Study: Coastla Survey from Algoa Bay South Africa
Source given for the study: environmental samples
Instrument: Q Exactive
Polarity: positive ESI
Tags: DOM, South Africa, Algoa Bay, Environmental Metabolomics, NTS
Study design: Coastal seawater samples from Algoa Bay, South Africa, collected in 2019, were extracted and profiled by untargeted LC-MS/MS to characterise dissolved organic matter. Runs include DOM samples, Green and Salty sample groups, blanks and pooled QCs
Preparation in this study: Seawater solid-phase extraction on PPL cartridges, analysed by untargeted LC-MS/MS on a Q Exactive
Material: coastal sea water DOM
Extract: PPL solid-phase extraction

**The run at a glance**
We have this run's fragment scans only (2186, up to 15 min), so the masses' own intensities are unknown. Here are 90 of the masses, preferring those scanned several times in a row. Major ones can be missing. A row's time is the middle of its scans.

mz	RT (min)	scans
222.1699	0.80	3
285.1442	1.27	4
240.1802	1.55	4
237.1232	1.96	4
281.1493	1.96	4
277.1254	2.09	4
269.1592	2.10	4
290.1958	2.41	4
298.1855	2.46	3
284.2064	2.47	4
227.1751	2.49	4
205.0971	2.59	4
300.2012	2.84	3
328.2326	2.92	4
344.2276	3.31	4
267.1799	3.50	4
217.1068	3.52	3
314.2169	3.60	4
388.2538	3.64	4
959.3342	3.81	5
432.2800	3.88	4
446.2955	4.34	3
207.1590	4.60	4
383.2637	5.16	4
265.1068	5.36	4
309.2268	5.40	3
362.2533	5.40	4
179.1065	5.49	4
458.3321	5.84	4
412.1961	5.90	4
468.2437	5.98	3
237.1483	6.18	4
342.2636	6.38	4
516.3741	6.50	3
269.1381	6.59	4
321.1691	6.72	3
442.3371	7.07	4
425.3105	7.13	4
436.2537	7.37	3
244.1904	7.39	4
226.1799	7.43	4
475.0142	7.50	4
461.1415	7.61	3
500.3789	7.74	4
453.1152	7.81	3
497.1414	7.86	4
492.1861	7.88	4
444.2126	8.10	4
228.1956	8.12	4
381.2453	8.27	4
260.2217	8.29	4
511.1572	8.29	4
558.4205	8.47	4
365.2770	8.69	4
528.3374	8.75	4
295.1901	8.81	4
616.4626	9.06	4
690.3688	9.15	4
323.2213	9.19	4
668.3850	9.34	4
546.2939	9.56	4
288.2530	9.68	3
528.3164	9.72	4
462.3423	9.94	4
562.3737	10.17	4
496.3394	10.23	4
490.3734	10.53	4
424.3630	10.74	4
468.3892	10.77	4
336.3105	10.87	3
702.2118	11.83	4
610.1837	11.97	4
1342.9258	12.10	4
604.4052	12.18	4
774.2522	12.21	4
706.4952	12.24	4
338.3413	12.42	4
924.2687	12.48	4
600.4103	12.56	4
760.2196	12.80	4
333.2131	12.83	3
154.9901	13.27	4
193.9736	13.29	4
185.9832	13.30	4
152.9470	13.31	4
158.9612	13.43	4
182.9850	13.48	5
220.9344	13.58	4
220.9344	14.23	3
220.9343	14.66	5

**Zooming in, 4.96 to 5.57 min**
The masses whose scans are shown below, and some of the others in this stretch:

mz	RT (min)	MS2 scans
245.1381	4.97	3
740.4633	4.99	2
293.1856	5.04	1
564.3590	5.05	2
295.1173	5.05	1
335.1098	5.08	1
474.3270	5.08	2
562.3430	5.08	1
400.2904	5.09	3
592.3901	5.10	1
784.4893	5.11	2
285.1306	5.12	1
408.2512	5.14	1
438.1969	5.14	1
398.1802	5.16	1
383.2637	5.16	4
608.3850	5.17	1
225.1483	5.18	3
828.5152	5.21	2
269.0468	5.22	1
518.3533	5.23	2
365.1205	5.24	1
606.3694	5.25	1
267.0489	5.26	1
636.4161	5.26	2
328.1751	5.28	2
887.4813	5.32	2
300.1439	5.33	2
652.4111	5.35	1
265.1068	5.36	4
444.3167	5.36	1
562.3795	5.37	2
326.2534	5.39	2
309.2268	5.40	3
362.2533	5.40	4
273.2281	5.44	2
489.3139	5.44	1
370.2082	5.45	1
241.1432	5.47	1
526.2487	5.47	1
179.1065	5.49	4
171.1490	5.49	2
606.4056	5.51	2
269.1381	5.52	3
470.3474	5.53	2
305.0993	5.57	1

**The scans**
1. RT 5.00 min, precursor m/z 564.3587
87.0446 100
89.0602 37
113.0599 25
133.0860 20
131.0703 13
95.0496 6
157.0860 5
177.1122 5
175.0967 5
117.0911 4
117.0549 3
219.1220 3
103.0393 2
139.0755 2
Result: [M+NH4]+ of C24H50O13, probably dodecaethylene glycol, OCCOCCOCCOCCOCCOCCOCCOCCOCCOCCOCCOCCO.
Peak formulas, by exact mass: m/z 87.0446 C4H7O2+ | m/z 89.0602 C4H9O2+ from *CCOCCO | m/z 95.0496 C6H7O+ | m/z 113.0599 C6H9O2+ | m/z 131.0703 C6H11O3+ | m/z 133.0860 C6H13O3+ from *CCOCCOCCO | m/z 157.0860 C8H13O3+ | m/z 175.0967 C8H15O4+ | m/z 177.1122 C8H17O4+ from *CCOCCOCCOCCO
Candidates for C24H50O13 [M+NH4]+, with the chance of each: 0.86 dodecaethylene glycol, OCCOCCOCCOCCOCCOCCOCCOCCOCCOCCOCCOCCO | 0.14 something else

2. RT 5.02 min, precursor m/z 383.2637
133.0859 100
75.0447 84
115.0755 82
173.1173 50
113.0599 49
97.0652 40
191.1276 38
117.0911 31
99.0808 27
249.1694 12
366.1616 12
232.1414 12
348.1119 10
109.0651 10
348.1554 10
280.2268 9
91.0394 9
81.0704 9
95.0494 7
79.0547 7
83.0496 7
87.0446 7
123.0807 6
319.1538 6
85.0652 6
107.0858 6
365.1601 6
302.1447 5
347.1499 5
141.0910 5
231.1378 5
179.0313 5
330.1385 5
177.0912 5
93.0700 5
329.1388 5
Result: Likely formula C18H38O8 ([M+H]+, ion C18H39O8+).
Peak formulas, by exact mass: m/z 75.0447 C3H7O2+ | m/z 79.0547 C6H7+ | m/z 81.0704 C6H9+ | m/z 83.0496 C5H7O+ | m/z 85.0652 C5H9O+ | m/z 87.0446 C4H7O2+ | m/z 91.0394 C3H7O3+ | m/z 93.0700 C7H9+ | m/z 95.0494 C6H7O+ | m/z 97.0652 C6H9O+ | m/z 99.0808 C6H11O+ | m/z 107.0858 C8H11+ | m/z 109.0651 C7H9O+ | m/z 113.0599 C6H9O2+ | m/z 115.0755 C6H11O2+ | m/z 117.0911 C6H13O2+ | m/z 123.0807 C8H11O+ | m/z 133.0859 C6H13O3+ | m/z 141.0910 C8H13O2+ | m/z 173.1173 C9H17O3+ | m/z 177.0912 C11H13O2+ | m/z 191.1276 C9H19O4+ | m/z 249.1694 C12H25O5+

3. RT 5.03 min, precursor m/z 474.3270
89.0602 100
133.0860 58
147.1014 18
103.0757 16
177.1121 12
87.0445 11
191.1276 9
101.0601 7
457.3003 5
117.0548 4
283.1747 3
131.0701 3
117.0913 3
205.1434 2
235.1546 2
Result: Likely formula C21H44O10 ([M+NH4]+, ion C21H48NO10+).
Peak formulas, by exact mass: m/z 87.0445 C4H7O2+ | m/z 89.0602 C4H9O2+ | m/z 101.0601 C5H9O2+ | m/z 103.0757 C5H11O2+ | m/z 133.0860 C6H13O3+ | m/z 147.1014 C7H15O3+ | m/z 177.1121 C8H17O4+ | m/z 191.1276 C9H19O4+ | m/z 457.3003 C21H45O10+ loss of NH3
Candidates for C21H44O10 [M+NH4]+, with the chance of each: 0.12 CCOCCOCCOCCOCCOCCOCCOCCOCCOCCOC | 0.88 something else

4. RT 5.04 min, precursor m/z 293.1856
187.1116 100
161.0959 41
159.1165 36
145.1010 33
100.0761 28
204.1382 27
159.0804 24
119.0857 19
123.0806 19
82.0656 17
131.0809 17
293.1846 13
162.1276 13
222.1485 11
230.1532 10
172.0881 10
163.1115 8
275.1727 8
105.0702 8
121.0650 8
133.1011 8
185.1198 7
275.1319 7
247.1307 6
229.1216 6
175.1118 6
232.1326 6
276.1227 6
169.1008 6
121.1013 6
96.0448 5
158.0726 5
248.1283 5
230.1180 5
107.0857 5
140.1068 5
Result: Tentative composition C16H25N2O3+.
Peak formulas, by exact mass: m/z 82.0656 C5H8N+ | m/z 96.0448 C5H6NO+ | m/z 100.0761 C5H10NO+ | m/z 105.0702 C8H9+ | m/z 107.0857 C8H11+ | m/z 119.0857 C9H11+ | m/z 121.0650 C8H9O+ | m/z 121.1013 C9H13+ | m/z 123.0806 C8H11O+ | m/z 131.0809 C5H11N2O2+ | m/z 133.1011 C10H13+ | m/z 140.1068 C8H14NO+ | m/z 145.1010 C11H13+ | m/z 159.0804 C11H11O+ | m/z 159.1165 C12H15+ | m/z 161.0959 C11H13O+ | m/z 162.1276 C11H16N+ | m/z 163.1115 C11H15O+ | m/z 169.1008 C13H13+ | m/z 175.1118 C12H15O+ | m/z 187.1116 C13H15O+ | m/z 204.1382 C13H18NO+ loss of C3H7NO2 | m/z 222.1485 C13H20NO2+ loss of C3H5NO | m/z 230.1180 C14H16NO2+ | m/z 248.1283 C14H18NO3+ loss of C2H7N | m/z 293.1846 C16H25N2O3+ (precursor)

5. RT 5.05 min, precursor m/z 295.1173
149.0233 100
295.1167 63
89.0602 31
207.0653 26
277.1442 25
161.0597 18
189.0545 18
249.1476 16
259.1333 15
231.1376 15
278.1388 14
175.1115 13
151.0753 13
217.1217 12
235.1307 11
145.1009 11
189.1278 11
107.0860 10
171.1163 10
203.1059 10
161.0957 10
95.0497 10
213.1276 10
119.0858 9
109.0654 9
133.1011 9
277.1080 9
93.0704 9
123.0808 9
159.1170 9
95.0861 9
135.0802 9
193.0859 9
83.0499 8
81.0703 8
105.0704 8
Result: Likely formula C15H18O6 ([M+H]+, ion C15H19O6+).
Peak formulas, by exact mass: m/z 81.0703 C6H9+ | m/z 83.0499 C5H7O+ | m/z 89.0602 C4H9O2+ | m/z 93.0704 C7H9+ | m/z 95.0497 C6H7O+ | m/z 95.0861 C7H11+ | m/z 105.0704 C8H9+ | m/z 107.0860 C8H11+ | m/z 109.0654 C7H9O+ | m/z 119.0858 C9H11+ | m/z 123.0808 C8H11O+ | m/z 133.1011 C10H13+ | m/z 135.0802 C9H11O+ | m/z 145.1009 C11H13+ | m/z 149.0233 C8H5O3+ | m/z 151.0753 C9H11O2+ | m/z 159.1170 C12H15+ | m/z 161.0597 C10H9O2+ | m/z 161.0957 C11H13O+ | m/z 171.1163 C13H15+ | m/z 175.1115 C12H15O+ | m/z 189.0545 C11H9O3+ | m/z 189.1278 C13H17O+ | m/z 193.0859 C11H13O3+ | m/z 207.0653 C11H11O4+ loss of C4H8O2 | m/z 277.1080 C15H17O5+ loss of H2O | m/z 295.1167 C15H19O6+ (precursor)

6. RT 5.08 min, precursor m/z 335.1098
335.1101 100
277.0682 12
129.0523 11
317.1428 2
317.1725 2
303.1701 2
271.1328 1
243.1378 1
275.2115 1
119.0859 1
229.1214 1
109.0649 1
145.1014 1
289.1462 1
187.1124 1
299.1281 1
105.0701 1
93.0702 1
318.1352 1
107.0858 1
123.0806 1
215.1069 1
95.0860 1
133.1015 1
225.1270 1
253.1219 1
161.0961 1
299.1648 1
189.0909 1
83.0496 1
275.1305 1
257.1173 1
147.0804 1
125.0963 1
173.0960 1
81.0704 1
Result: Likely formula C15H20O7 ([M+Na]+, ion C15H20NaO7+).
Peak formulas, by exact mass: m/z 81.0704 C6H9+ | m/z 83.0496 C5H7O+ | m/z 93.0702 C7H9+ | m/z 95.0860 C7H11+ | m/z 105.0701 C8H9+ | m/z 107.0858 C8H11+ | m/z 109.0649 C7H9O+ | m/z 119.0859 C9H11+ | m/z 123.0806 C8H11O+ | m/z 125.0963 C8H13O+ | m/z 129.0523 C4H10NaO3+ | m/z 133.1015 C10H13+ | m/z 145.1014 C11H13+ | m/z 147.0804 C10H11O+ | m/z 161.0961 C11H13O+ | m/z 173.0960 C12H13O+ | m/z 187.1124 C13H15O+ | m/z 189.0909 C12H13O2+ | m/z 215.1069 C14H15O2+ | m/z 229.1214 C13H18NaO2+ | m/z 277.0682 C12H14NaO6+ loss of C3H6O | m/z 335.1101 C15H20NaO7+ (precursor)

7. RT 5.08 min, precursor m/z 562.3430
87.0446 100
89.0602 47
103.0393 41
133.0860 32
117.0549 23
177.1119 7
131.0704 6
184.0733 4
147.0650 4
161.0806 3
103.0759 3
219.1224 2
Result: Likely formula C24H48O13 ([M+NH4]+, ion C24H52NO13+).
Peak formulas, by exact mass: m/z 87.0446 C4H7O2+ | m/z 89.0602 C4H9O2+ | m/z 103.0393 C4H7O3+ | m/z 117.0549 C5H9O3+ | m/z 131.0704 C6H11O3+ | m/z 133.0860 C6H13O3+ | m/z 147.0650 C6H11O4+ | m/z 177.1119 C8H17O4+
Candidates for C24H48O13 [M+NH4]+, with the chance of each: 0.22 CC(=O)OCCOCCOCCOCCOCCOCCOCCOCCOCCOCCOCCO (in silico) | 0.78 something else

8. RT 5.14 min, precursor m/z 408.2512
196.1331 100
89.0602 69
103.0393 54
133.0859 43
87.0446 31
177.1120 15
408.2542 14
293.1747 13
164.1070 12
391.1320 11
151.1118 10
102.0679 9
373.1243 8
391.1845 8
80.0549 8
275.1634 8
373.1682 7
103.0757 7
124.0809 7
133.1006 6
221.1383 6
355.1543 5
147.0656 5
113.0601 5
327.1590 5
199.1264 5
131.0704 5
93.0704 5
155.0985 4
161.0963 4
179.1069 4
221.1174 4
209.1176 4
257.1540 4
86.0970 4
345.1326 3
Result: Formula candidates: C19H39NO6P+, score 0.12. Low-mass fragments fit 164.1070 C10H14NO+, 151.1118 C10H15O+, 147.0656 C6H11O4+, 133.0859 C6H13O3+, 113.0601 C6H9O2+, 103.0757 C5H11O2+, 103.0393 C4H7O3+, 89.0602 C4H9O2+, 87.0446 C4H7O2+.

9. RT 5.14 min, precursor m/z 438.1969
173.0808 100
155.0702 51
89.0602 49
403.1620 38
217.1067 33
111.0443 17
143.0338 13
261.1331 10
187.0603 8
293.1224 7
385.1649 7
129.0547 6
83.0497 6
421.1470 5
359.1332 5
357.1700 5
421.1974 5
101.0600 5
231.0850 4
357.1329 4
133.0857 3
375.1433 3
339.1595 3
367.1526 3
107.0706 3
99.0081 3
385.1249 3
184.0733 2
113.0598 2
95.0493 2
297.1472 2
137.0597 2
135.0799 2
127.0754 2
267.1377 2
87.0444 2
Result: Neutral losses: H2O + NH3 to 403.1620. Low-mass fragments fit 155.0702 C8H11O3+, 129.0547 C6H9O3+, 111.0443 C6H7O2+, 89.0602 C4H9O2+, 83.0497 C5H7O+.

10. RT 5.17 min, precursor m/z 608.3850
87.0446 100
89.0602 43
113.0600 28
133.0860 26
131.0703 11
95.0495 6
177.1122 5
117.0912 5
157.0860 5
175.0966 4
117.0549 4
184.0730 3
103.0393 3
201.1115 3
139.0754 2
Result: [M+NH4]+ of C26H54O14, probably HO-PEG13-OH, OCCOCCOCCOCCOCCOCCOCCOCCOCCOCCOCCOCCOCCO.
Peak formulas, by exact mass: m/z 87.0446 C4H7O2+ | m/z 89.0602 C4H9O2+ from *CCOCCO | m/z 95.0495 C6H7O+ | m/z 113.0600 C6H9O2+ | m/z 117.0549 C5H9O3+ | m/z 117.0912 C6H13O2+ | m/z 131.0703 C6H11O3+ | m/z 133.0860 C6H13O3+ from *CCOCCOCCO | m/z 157.0860 C8H13O3+ | m/z 175.0966 C8H15O4+ | m/z 177.1122 C8H17O4+ from *CCOCCOCCOCCO
Candidates for C26H54O14 [M+NH4]+, with the chance of each: 0.79 HO-PEG13-OH, OCCOCCOCCOCCOCCOCCOCCOCCOCCOCCOCCOCCOCCO | 0.21 something else

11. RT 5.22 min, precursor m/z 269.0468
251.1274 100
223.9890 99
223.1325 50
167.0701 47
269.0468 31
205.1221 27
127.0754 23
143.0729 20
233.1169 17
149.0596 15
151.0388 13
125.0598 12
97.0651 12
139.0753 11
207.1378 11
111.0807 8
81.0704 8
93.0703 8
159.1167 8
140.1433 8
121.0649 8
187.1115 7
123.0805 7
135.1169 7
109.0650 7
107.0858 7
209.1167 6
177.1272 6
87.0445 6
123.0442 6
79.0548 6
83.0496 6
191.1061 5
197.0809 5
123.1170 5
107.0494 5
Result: Neutral losses: C2H7N to 223.9890. Low-mass fragments fit 151.0388 C8H7O3+, 127.0754 C7H11O2+, 125.0598 C7H9O2+, 123.0805 C8H11O+, 123.0442 C7H7O2+, 121.0649 C8H9O+, 111.0807 C7H11O+, 109.0650 C7H9O+, 107.0858 C8H11+, 107.0494 C7H7O+, 97.0651 C6H9O+, 93.0703 C7H9+, 87.0445 C4H7O2+, 83.0496 C5H7O+, 81.0704 C6H9+, 79.0548 C6H7+.

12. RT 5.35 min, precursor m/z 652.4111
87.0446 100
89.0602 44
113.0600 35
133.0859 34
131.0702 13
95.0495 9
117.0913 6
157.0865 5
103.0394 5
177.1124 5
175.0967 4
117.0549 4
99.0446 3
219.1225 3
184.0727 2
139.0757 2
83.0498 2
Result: Tentatively HO-PEG14-OH, OCCOCCOCCOCCOCCOCCOCCOCCOCCOCCOCCOCCOCCOCCO (C28H58O15, [M+NH4]+).
Peak formulas, by exact mass: m/z 87.0446 C4H7O2+ | m/z 89.0602 C4H9O2+ | m/z 95.0495 C6H7O+ | m/z 103.0394 C4H7O3+ | m/z 113.0600 C6H9O2+ | m/z 117.0913 C6H13O2+ | m/z 131.0702 C6H11O3+ | m/z 133.0859 C6H13O3+ | m/z 157.0865 C8H13O3+ | m/z 175.0967 C8H15O4+ | m/z 177.1124 C8H17O4+
Candidates for C28H58O15 [M+NH4]+, with the chance of each: 0.69 HO-PEG14-OH, OCCOCCOCCOCCOCCOCCOCCOCCOCCOCCOCCOCCOCCOCCO | 0.31 something else

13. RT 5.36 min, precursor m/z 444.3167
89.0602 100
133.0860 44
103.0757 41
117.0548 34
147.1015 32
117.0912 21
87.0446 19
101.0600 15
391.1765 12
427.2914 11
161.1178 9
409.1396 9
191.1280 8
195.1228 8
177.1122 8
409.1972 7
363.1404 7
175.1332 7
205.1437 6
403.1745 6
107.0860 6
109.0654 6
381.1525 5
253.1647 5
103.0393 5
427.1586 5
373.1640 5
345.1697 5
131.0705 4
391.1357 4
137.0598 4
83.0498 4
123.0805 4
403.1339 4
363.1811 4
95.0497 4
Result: Likely formula C20H42O9 ([M+NH4]+, ion C20H46NO9+).
Peak formulas, by exact mass: m/z 83.0498 C5H7O+ | m/z 87.0446 C4H7O2+ | m/z 89.0602 C4H9O2+ | m/z 101.0600 C5H9O2+ | m/z 103.0393 C4H7O3+ | m/z 103.0757 C5H11O2+ | m/z 107.0860 C8H11+ | m/z 109.0654 C7H9O+ | m/z 117.0548 C5H9O3+ | m/z 117.0912 C6H13O2+ | m/z 123.0805 C8H11O+ | m/z 131.0705 C6H11O3+ | m/z 133.0860 C6H13O3+ | m/z 137.0598 C8H9O2+ | m/z 147.1015 C7H15O3+ | m/z 161.1178 C8H17O3+ | m/z 175.1332 C9H19O3+ | m/z 177.1122 C8H17O4+ | m/z 191.1280 C9H19O4+ | m/z 195.1228 C8H19O5+ | m/z 205.1437 C10H21O4+ | m/z 253.1647 C11H25O6+ | m/z 427.2914 C20H43O9+ loss of NH3

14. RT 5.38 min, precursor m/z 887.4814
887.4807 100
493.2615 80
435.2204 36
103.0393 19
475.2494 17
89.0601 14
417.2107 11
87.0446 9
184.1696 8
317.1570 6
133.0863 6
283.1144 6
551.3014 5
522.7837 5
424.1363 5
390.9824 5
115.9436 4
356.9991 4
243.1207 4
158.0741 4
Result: Low-mass fragments fit 133.0863 C6H13O3+, 103.0393 C4H7O3+, 89.0601 C4H9O2+, 87.0446 C4H7O2+.

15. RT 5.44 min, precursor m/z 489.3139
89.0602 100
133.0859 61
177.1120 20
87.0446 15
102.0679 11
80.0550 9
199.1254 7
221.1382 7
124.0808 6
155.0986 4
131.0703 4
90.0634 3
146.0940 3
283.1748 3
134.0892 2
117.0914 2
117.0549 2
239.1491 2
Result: Low-mass fragments fit 133.0859 C6H13O3+, 89.0602 C4H9O2+, 87.0446 C4H7O2+.

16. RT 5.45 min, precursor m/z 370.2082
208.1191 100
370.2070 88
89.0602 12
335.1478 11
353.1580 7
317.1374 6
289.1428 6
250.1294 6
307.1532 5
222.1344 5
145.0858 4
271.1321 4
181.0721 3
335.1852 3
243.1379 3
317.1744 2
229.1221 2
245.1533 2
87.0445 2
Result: Tentative composition C15H32NO9+. A better scan would help confirm this.
Peak formulas, by exact mass: m/z 89.0602 C4H9O2+ | m/z 208.1191 C8H18NO5+ | m/z 222.1344 C9H20NO5+ | m/z 250.1294 C10H20NO6+ | m/z 370.2070 C15H32NO9+ (precursor)

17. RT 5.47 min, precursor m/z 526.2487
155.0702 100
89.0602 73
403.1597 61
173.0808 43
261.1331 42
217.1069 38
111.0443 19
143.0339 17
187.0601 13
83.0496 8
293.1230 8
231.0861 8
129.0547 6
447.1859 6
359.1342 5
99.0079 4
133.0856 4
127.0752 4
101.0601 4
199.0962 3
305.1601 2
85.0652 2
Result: Tentative composition C22H40NO13+.
Peak formulas, by exact mass: m/z 83.0496 C5H7O+ | m/z 89.0602 C4H9O2+ | m/z 111.0443 C6H7O2+ | m/z 129.0547 C6H9O3+ | m/z 143.0339 C6H7O4+ | m/z 155.0702 C8H11O3+ | m/z 173.0808 C8H13O4+ | m/z 187.0601 C8H11O5+ | m/z 217.1069 C10H17O5+ | m/z 231.0861 C10H15O6+ | m/z 261.1331 C12H21O6+ | m/z 293.1230 C12H21O8+ | m/z 447.1859 C20H31O11+

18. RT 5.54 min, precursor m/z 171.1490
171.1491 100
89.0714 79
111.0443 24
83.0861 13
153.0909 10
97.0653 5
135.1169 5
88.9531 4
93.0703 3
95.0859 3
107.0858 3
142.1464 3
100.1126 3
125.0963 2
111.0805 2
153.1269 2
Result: Likely formula C9H18N2O ([M+H]+, ion C9H19N2O+).
Peak formulas, by exact mass: m/z 83.0861 C6H11+ loss of C3H8N2O | m/z 89.0714 C3H9N2O+ loss of C6H10 | m/z 93.0703 C7H9+ | m/z 97.0653 C6H9O+ loss of C3H10N2 | m/z 171.1491 C9H19N2O+ (precursor)
Candidates for C9H18N2O [M+H]+, with the chance of each: 0.24 3-Cyclohexyl-1,1-dimethylurea, CN(C)C(=O)NC1CCCCC1 | 0.05 1-Cyclohexyl-3-ethylurea, CCNC(=O)NC1CCCCC1 | 0.71 something else

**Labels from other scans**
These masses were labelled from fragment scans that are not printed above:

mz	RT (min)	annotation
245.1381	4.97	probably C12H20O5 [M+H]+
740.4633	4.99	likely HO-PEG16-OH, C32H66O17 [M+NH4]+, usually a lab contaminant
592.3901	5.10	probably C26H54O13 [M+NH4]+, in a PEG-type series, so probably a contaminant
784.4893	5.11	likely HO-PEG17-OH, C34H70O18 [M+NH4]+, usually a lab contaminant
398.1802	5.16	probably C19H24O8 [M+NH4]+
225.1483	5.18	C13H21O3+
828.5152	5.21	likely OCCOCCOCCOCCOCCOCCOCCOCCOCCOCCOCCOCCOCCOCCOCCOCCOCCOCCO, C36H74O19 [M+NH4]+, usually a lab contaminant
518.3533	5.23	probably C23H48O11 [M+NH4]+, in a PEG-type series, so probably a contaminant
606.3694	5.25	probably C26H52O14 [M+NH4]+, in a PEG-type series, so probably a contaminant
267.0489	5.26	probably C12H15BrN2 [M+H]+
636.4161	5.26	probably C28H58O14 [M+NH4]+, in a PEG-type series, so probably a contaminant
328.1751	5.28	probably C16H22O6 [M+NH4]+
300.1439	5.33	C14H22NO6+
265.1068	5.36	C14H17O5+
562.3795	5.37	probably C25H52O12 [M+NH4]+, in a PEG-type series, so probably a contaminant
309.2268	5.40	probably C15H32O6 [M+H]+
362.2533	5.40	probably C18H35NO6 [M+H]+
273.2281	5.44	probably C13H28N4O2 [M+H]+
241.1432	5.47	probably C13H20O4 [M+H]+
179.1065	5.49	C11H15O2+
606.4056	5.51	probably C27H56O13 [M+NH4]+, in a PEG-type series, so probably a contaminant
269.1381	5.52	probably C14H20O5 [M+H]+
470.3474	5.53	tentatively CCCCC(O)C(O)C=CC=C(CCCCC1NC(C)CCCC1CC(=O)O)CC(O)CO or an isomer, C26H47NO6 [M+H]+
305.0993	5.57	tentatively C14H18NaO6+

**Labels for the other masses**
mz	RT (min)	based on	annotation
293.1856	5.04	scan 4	tentatively C16H25N2O3+
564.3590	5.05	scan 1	likely dodecaethylene glycol, C24H50O13 [M+NH4]+, usually a lab contaminant
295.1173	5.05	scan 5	probably C15H18O6 [M+H]+
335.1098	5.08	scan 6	probably C15H20O7 [M+Na]+
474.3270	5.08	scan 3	probably C21H44O10 [M+NH4]+, in a PEG-type series, so probably a contaminant
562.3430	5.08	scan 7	probably C24H48O13 [M+NH4]+, in a PEG-type series, so probably a contaminant
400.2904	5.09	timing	probably [M+NH4]+ of the molecule that gives 383.2637 (C18H38O8)
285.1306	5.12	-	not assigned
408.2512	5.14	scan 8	not assigned
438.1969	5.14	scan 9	not assigned
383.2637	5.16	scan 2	probably C18H38O8 [M+H]+
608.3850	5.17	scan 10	likely HO-PEG13-OH, C26H54O14 [M+NH4]+, usually a lab contaminant
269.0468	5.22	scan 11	not assigned
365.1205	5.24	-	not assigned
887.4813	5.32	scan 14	not assigned
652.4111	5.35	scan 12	tentatively HO-PEG14-OH, C28H58O15 [M+NH4]+, usually a lab contaminant
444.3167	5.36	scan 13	probably C20H42O9 [M+NH4]+, in a PEG-type series, so probably a contaminant
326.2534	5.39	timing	probably [M+NH4]+ of the molecule that gives 309.2268 (C15H32O6)
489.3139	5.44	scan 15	not assigned
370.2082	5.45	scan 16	tentatively C15H32NO9+
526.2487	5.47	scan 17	tentatively C22H40NO13+
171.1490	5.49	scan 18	probably C9H18N2O [M+H]+

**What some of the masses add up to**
- At 5.16 min, 2 masses probably come from one molecule, C18H38O8: 383.2637 [M+H]+ and 400.2904 [M+NH4]+.
- At 5.40 min, 2 masses probably come from one molecule, C15H32O6: 309.2268 [M+H]+ and 326.2534 [M+NH4]+.